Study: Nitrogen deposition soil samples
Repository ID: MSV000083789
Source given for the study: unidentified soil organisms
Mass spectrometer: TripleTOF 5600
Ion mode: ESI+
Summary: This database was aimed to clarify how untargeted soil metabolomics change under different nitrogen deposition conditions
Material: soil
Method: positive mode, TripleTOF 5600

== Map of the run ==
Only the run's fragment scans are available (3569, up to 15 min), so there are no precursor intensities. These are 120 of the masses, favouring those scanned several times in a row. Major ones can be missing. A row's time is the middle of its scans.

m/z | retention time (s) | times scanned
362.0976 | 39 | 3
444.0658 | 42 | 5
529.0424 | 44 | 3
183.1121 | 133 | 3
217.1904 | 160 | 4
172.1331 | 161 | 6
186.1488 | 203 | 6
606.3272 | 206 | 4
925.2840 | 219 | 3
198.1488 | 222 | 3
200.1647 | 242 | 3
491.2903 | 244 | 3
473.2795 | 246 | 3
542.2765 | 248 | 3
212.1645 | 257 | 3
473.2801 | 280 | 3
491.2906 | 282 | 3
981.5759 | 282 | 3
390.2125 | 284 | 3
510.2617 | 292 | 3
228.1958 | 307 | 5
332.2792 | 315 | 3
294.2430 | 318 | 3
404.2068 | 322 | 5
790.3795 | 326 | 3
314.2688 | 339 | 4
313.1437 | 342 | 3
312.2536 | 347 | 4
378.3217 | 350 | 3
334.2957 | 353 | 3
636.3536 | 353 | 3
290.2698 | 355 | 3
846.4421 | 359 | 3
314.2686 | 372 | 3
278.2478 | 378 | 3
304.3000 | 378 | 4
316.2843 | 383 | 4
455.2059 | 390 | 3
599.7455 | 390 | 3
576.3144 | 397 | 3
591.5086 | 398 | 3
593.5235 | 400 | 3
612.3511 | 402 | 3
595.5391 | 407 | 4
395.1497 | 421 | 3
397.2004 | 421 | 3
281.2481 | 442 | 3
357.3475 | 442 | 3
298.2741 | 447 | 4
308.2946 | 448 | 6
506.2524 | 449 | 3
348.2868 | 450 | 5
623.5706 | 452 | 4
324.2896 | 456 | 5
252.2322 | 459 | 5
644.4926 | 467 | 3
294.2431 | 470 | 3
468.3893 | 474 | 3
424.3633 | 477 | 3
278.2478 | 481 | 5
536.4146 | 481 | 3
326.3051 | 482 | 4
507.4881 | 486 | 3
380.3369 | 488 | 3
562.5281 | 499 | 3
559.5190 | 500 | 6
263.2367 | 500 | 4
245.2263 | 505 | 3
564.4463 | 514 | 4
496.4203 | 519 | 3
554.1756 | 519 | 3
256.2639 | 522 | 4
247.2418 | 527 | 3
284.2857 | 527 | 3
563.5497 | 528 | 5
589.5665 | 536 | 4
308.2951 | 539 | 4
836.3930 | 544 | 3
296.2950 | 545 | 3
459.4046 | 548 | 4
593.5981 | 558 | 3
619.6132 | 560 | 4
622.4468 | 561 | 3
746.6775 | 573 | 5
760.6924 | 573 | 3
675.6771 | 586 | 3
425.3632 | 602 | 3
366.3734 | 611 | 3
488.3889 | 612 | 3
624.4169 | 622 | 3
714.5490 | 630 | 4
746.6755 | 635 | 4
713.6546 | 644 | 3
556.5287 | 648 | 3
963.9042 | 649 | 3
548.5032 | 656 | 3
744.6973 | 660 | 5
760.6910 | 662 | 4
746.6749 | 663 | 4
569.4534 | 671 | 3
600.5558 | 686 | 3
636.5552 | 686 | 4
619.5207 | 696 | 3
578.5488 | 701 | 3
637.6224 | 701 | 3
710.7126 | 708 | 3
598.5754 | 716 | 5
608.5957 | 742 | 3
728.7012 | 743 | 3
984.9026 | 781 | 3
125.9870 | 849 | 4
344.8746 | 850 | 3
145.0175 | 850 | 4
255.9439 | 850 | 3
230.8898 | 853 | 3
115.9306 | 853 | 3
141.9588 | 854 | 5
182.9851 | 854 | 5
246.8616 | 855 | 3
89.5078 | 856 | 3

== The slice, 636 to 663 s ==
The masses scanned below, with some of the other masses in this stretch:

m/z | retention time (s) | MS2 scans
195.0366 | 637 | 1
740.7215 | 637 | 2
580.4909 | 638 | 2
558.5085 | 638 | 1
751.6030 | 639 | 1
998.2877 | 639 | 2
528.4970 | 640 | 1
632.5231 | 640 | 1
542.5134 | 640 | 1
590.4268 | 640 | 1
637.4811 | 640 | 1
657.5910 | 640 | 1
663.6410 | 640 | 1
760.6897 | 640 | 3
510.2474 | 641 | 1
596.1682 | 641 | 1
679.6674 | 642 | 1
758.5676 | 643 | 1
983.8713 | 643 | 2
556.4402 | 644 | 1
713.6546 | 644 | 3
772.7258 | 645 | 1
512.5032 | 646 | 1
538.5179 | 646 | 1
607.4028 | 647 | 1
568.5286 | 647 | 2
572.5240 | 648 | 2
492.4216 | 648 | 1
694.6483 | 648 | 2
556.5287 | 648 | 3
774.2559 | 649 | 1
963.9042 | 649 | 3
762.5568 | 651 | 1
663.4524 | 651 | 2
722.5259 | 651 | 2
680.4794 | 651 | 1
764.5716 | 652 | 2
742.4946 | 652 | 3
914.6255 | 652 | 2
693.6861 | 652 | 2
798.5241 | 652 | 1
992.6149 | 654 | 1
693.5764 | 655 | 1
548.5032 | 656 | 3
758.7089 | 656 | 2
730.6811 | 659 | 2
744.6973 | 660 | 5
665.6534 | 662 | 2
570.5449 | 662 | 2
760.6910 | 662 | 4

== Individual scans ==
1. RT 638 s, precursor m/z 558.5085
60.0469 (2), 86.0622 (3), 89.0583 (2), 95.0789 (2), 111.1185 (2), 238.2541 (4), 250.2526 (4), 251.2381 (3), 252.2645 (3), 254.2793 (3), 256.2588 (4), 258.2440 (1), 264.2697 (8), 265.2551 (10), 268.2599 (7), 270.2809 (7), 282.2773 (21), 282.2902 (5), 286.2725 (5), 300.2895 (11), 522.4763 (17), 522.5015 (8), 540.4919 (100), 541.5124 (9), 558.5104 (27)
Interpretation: Composition C33H68NO5+; not identified further. This ion alone may not settle the call.

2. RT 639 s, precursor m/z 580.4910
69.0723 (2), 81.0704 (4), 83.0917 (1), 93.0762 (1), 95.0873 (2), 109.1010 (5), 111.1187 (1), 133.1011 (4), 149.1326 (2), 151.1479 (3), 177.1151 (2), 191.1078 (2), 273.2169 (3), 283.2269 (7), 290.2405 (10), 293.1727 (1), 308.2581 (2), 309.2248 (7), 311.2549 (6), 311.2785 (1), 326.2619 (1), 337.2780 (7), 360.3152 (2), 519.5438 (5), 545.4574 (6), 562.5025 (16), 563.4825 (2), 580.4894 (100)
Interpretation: Tentative composition C35H66NO5+.

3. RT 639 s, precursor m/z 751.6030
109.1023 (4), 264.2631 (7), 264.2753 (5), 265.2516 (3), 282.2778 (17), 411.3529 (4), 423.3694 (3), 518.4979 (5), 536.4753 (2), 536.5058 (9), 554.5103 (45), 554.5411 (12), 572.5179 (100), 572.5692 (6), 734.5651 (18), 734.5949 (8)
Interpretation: Probably HexCer 34:0;O4, C40H79NO10, as [M+NH4]+. Confidence 0.85.
Annotated peaks:
- 282.2778 = C18H36NO+
- 554.5103 = C34H68NO4+

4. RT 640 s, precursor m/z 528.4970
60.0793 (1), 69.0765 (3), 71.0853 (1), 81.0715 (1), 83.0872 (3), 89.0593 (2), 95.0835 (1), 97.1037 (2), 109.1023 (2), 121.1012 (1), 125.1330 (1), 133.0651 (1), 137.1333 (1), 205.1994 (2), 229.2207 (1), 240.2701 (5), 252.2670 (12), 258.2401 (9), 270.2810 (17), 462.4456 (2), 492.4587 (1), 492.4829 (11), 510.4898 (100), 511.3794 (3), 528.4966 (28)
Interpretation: Tentatively the lipid Cer 32:0;O3 (C32H65NO4, [M+H]+). Confidence 0.60.
Annotated peaks:
- 240.2701 = C16H34N+
- 252.2670 = C17H34N+
- 258.2401 = C15H32NO2+
- 270.2810 = C17H36NO+
- 510.4898 = C32H64NO3+ (H2O lost)
- 528.4966 = C32H66NO4+ precursor

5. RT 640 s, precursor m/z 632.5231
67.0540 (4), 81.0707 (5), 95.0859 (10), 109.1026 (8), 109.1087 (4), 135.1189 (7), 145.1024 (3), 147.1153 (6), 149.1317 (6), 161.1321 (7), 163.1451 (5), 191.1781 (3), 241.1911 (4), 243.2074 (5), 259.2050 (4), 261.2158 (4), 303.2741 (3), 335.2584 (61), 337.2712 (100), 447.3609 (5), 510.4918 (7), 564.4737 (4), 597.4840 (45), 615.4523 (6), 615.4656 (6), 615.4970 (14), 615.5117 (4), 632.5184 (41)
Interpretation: The fragments point to diacylglycerol: DG 18:2_18:3, C39H66O5, [M+NH4]+. Double-bond positions are not determined.
Annotated peaks:
- 81.0707 = C6H9+
- 95.0859 = C7H11+
- 109.1026 = C8H13+
- 147.1153 = C11H15+
- 149.1317 = C11H17+
- 161.1321 = C12H17+
- 335.2584 = C21H35O3+
- 337.2712 = C21H37O3+
- 510.4918 = C32H64NO3+
- 564.4737 = C38H62NO2+
- 597.4840 = C39H65O4+ (H2O + NH3 lost)
- 615.4970 = C39H67O5+ (NH3 lost)
- 632.5184 = C39H70NO5+ precursor

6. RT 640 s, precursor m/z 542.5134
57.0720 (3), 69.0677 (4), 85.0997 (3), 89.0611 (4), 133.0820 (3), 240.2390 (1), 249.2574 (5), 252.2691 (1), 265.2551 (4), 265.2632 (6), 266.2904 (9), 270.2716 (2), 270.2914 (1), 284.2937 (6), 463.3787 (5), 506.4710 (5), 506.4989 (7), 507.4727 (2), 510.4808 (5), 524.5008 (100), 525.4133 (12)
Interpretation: Tentative composition C33H68NO4+. Confidence 0.71.
Annotated peaks:
- 249.2574 = C18H33+
- 284.2937 = C18H38NO+
- 524.5008 = C33H66NO3+ (H2O lost)

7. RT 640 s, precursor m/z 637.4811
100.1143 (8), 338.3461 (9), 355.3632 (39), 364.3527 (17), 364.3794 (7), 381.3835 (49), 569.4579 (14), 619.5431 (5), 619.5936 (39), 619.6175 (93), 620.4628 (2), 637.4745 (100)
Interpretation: Appears at about the same time as scan 5, and the two masses fit one molecule, C39H66O5, as [M+NH4]+ there and [M+Na]+ here. The ion is then C39H66NaO5+.

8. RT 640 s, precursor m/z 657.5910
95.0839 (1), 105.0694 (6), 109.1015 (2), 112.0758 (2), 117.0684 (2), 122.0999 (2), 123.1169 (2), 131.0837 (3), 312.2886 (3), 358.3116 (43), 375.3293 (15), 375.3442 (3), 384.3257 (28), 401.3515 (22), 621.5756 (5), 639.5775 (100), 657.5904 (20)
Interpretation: C42H77N2O3+; most likely C42H76N2O3 as [M+H]+. No structure assigned. Confidence 0.85. Likely class: Fatty Acyls.
Annotated peaks:
- 105.0694 = C8H9+
- 358.3116 = C24H40NO+
- 384.3257 = C26H42NO+
- 401.3515 = C26H45N2O+
- 621.5756 = C42H73N2O+ (2 H2O lost)
- 639.5775 = C42H75N2O2+ (H2O lost)
- 657.5904 = C42H77N2O3+ precursor

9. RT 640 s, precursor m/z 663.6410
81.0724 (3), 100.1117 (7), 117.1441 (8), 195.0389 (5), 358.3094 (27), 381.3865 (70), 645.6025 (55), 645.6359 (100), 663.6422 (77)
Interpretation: Tentative composition C42H83N2O3+. This ion alone may not settle the call. Confidence 0.65.
Annotated peaks:
- 100.1117 = C6H14N+
- 358.3094 = C24H40NO+
- 381.3865 = C24H49N2O+
- 663.6422 = C42H83N2O3+ precursor

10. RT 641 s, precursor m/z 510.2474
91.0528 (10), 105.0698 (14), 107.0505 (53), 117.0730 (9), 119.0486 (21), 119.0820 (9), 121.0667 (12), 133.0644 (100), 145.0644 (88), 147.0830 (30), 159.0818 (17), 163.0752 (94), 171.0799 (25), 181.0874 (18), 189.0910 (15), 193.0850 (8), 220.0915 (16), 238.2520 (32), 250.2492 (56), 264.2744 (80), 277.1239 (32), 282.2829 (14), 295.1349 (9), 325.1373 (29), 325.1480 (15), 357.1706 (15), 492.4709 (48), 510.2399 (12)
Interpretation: Tentative composition C29H36NO7+. This scan alone may not settle the call. Confidence 0.76.
Annotated peaks:
- 91.0528 = C7H7+
- 105.0698 = C8H9+
- 107.0505 = C7H7O+
- 119.0486 = C8H7O+
- 133.0644 = C9H9O+
- 145.0644 = C10H9O+
- 159.0818 = C11H11O+
- 163.0752 = C10H11O2+
- 171.0799 = C12H11O+
- 181.0874 = C10H13O3+
- 189.0910 = C12H13O2+
- 193.0850 = C11H13O3+
- 277.1239 = C19H17O2+
- 295.1349 = C19H19O3+
- 357.1706 = C21H25O5+

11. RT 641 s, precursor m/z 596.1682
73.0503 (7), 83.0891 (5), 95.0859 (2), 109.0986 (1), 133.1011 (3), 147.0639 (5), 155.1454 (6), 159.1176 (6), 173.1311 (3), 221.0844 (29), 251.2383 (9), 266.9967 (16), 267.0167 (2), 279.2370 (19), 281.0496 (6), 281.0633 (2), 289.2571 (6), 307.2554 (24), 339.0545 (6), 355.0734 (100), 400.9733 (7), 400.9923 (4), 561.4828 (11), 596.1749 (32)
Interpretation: Likely siloxane background ion. This scan alone may not settle the call. Confidence 0.93.

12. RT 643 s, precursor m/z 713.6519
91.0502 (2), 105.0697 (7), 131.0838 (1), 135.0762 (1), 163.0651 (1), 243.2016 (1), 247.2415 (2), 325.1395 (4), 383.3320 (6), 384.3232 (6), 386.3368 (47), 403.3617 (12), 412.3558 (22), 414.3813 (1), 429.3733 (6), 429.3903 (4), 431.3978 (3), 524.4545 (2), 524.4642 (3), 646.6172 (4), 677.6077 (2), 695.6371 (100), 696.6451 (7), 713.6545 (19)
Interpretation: Tentative composition C46H85N2O3+. Confidence 0.61.
Annotated peaks:
- 105.0697 = C8H9+
- 383.3320 = C27H43O+
- 384.3232 = C26H42NO+
- 412.3558 = C28H46NO+
- 429.3733 = C29H49O2+
- 646.6172 = C42H80NO3+ (C4H5N lost)
- 695.6371 = C46H83N2O2+ (H2O lost)
- 713.6545 = C46H85N2O3+ precursor

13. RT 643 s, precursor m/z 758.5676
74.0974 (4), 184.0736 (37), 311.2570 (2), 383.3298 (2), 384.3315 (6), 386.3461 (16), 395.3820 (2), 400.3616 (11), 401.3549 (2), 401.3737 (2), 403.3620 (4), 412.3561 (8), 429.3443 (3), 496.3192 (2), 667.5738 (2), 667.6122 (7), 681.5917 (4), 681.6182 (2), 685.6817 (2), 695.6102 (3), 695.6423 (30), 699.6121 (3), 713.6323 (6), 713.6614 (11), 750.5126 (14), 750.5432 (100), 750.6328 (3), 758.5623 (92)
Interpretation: Composition C42H81NO8P+; not identified further. Much of the strong signal is not assigned to this ion.

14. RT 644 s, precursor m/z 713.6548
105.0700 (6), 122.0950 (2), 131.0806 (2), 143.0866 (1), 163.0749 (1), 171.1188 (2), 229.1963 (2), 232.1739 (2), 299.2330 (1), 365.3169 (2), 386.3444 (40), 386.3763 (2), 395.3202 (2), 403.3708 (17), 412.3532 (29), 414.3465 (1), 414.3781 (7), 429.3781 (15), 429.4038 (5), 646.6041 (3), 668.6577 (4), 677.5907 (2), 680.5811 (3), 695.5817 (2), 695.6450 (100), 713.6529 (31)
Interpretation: Tentative composition C46H85N2O3+. Confidence 0.61.
Annotated peaks:
- 105.0700 = C8H9+
- 386.3444 = C26H44NO+
- 403.3708 = C26H47N2O+
- 412.3532 = C28H46NO+
- 429.4038 = C25H53N2O3+
- 695.6450 = C46H83N2O2+ (H2O lost)
- 713.6529 = C46H85N2O3+ precursor

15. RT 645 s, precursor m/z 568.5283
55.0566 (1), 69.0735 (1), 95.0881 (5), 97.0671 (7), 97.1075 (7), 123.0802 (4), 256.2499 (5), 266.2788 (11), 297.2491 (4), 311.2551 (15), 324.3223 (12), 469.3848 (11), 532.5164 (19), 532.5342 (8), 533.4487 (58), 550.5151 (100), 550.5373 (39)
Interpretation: Likely inorganic or metal-containing ion. Confidence 0.80.

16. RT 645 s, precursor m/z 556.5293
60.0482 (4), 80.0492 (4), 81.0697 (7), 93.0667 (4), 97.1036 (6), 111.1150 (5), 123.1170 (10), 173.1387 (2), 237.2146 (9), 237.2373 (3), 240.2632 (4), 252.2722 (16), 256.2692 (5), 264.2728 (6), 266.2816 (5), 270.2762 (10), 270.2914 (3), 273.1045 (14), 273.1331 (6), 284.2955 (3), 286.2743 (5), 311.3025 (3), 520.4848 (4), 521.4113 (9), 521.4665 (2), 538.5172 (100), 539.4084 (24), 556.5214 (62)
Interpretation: Neutral losses: H2O to 538.5172. Candidate ion formulas, none certain: C34H70NO4+, score 0.91. Top candidate: [M+H]+ of C34H69NO4. Assuming C34H70NO4+: peaks explained: 538.5172 C34H68NO3+, 286.2743 C17H36NO2+, 270.2762 C17H36NO+, 266.2816 C18H36N+, 123.1170 C9H15+, 111.1150 C8H15+, 81.0697 C6H9+. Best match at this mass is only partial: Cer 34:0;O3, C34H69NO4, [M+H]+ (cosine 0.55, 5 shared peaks).

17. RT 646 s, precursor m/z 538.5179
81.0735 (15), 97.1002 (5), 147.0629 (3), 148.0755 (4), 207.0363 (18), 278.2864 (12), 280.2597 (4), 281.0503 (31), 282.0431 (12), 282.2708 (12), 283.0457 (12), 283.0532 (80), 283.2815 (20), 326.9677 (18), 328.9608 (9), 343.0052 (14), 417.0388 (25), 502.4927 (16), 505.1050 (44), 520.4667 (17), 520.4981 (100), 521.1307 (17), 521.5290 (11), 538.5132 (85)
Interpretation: Composition C34H68NO3+; not identified further. This ion alone may not settle the call. Much of the strong signal is not assigned to this ion.

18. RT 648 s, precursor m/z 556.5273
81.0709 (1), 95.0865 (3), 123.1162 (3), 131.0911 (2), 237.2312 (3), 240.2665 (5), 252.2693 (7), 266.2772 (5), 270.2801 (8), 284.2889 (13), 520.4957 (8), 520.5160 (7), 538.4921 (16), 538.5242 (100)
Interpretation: C34H70NO4+; most likely C34H69NO4 as [M+H]+. No structure assigned. Confidence 0.94. Likely class: Sphingolipids.
Annotated peaks:
- 240.2665 = C16H34N+
- 252.2693 = C17H34N+
- 270.2801 = C17H36NO+
- 538.5242 = C34H68NO3+ (H2O lost)

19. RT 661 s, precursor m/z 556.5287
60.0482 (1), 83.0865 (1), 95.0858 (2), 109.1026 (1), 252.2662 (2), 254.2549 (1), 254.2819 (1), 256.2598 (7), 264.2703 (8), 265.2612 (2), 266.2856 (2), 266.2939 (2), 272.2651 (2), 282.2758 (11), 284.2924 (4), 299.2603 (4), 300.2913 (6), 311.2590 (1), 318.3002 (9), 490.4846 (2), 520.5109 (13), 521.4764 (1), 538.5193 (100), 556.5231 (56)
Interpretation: Probably Cer 34:0;O3, C34H69NO4, as [M+H]+. Confidence 0.83.
Annotated peaks:
- 264.2703 = C18H34N+
- 282.2758 = C18H36NO+
- 284.2924 = C18H38NO+
- 300.2913 = C18H38NO2+
- 318.3002 = C18H40NO3+
- 520.5109 = C34H66NO2+ (2 H2O lost)
- 538.5193 = C34H68NO3+ (H2O lost)
- 556.5231 = C34H70NO4+ precursor

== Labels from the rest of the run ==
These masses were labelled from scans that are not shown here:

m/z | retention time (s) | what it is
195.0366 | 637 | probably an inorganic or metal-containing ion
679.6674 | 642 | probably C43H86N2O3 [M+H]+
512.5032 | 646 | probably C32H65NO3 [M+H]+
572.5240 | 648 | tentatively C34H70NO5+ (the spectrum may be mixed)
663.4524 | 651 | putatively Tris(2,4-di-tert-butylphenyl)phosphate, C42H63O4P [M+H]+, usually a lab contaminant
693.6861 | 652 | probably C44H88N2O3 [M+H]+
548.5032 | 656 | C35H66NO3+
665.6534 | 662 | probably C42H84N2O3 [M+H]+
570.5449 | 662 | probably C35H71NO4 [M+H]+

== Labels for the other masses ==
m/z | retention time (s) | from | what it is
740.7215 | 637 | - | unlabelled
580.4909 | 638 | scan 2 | tentatively C35H66NO5+
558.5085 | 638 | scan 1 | probably C33H68NO5+
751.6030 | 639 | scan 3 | likely HexCer 34:0;O4, C40H79NO10 [M+NH4]+
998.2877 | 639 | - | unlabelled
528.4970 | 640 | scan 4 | tentatively Cer 32:0;O3, C32H65NO4 [M+H]+
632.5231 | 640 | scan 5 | DG 18:2_18:3, C39H66O5 [M+NH4]+
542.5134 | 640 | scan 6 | tentatively C33H68NO4+
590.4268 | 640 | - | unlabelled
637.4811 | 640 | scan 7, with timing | probably [M+Na]+ of the molecule that gives 632.5231 (DG 18:2_18:3)
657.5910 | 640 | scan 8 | probably C42H76N2O3 [M+H]+
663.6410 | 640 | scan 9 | tentatively C42H83N2O3+
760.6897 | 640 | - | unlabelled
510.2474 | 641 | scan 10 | tentatively C29H36NO7+
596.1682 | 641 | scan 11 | probably a siloxane background ion
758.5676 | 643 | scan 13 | probably C42H81NO8P+ (the spectrum may be mixed)
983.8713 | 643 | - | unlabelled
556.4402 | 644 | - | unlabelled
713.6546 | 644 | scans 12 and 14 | tentatively C46H85N2O3+
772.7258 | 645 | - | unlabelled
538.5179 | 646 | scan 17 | probably C34H68NO3+ (the spectrum may be mixed)
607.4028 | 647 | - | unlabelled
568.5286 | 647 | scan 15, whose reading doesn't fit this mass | unlabelled
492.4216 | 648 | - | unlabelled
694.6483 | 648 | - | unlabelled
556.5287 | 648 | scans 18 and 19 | likely Cer 34:0;O3, C34H69NO4 [M+H]+
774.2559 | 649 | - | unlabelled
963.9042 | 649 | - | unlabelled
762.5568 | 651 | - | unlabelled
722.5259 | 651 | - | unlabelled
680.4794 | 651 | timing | probably [M+NH4]+ of the molecule that gives 663.4524 (putatively Tris(2,4-di-tert-butylphenyl)phosphate), usually a lab contaminant
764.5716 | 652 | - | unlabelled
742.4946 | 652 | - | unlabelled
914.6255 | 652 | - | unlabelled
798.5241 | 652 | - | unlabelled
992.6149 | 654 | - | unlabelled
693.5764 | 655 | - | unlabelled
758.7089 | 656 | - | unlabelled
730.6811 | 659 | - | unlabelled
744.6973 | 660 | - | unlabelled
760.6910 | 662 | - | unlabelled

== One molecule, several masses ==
- At 640 s, 2 masses probably come from one molecule, DG 18:2_18:3 (C39H66O5): 632.5231 [M+NH4]+ and 637.4811 [M+Na]+.
- At 651 s, 2 masses probably come from one molecule, putatively Tris(2,4-di-tert-butylphenyl)phosphate (C42H63O4P), usually a lab contaminant: 663.4524 [M+H]+ and 680.4794 [M+NH4]+.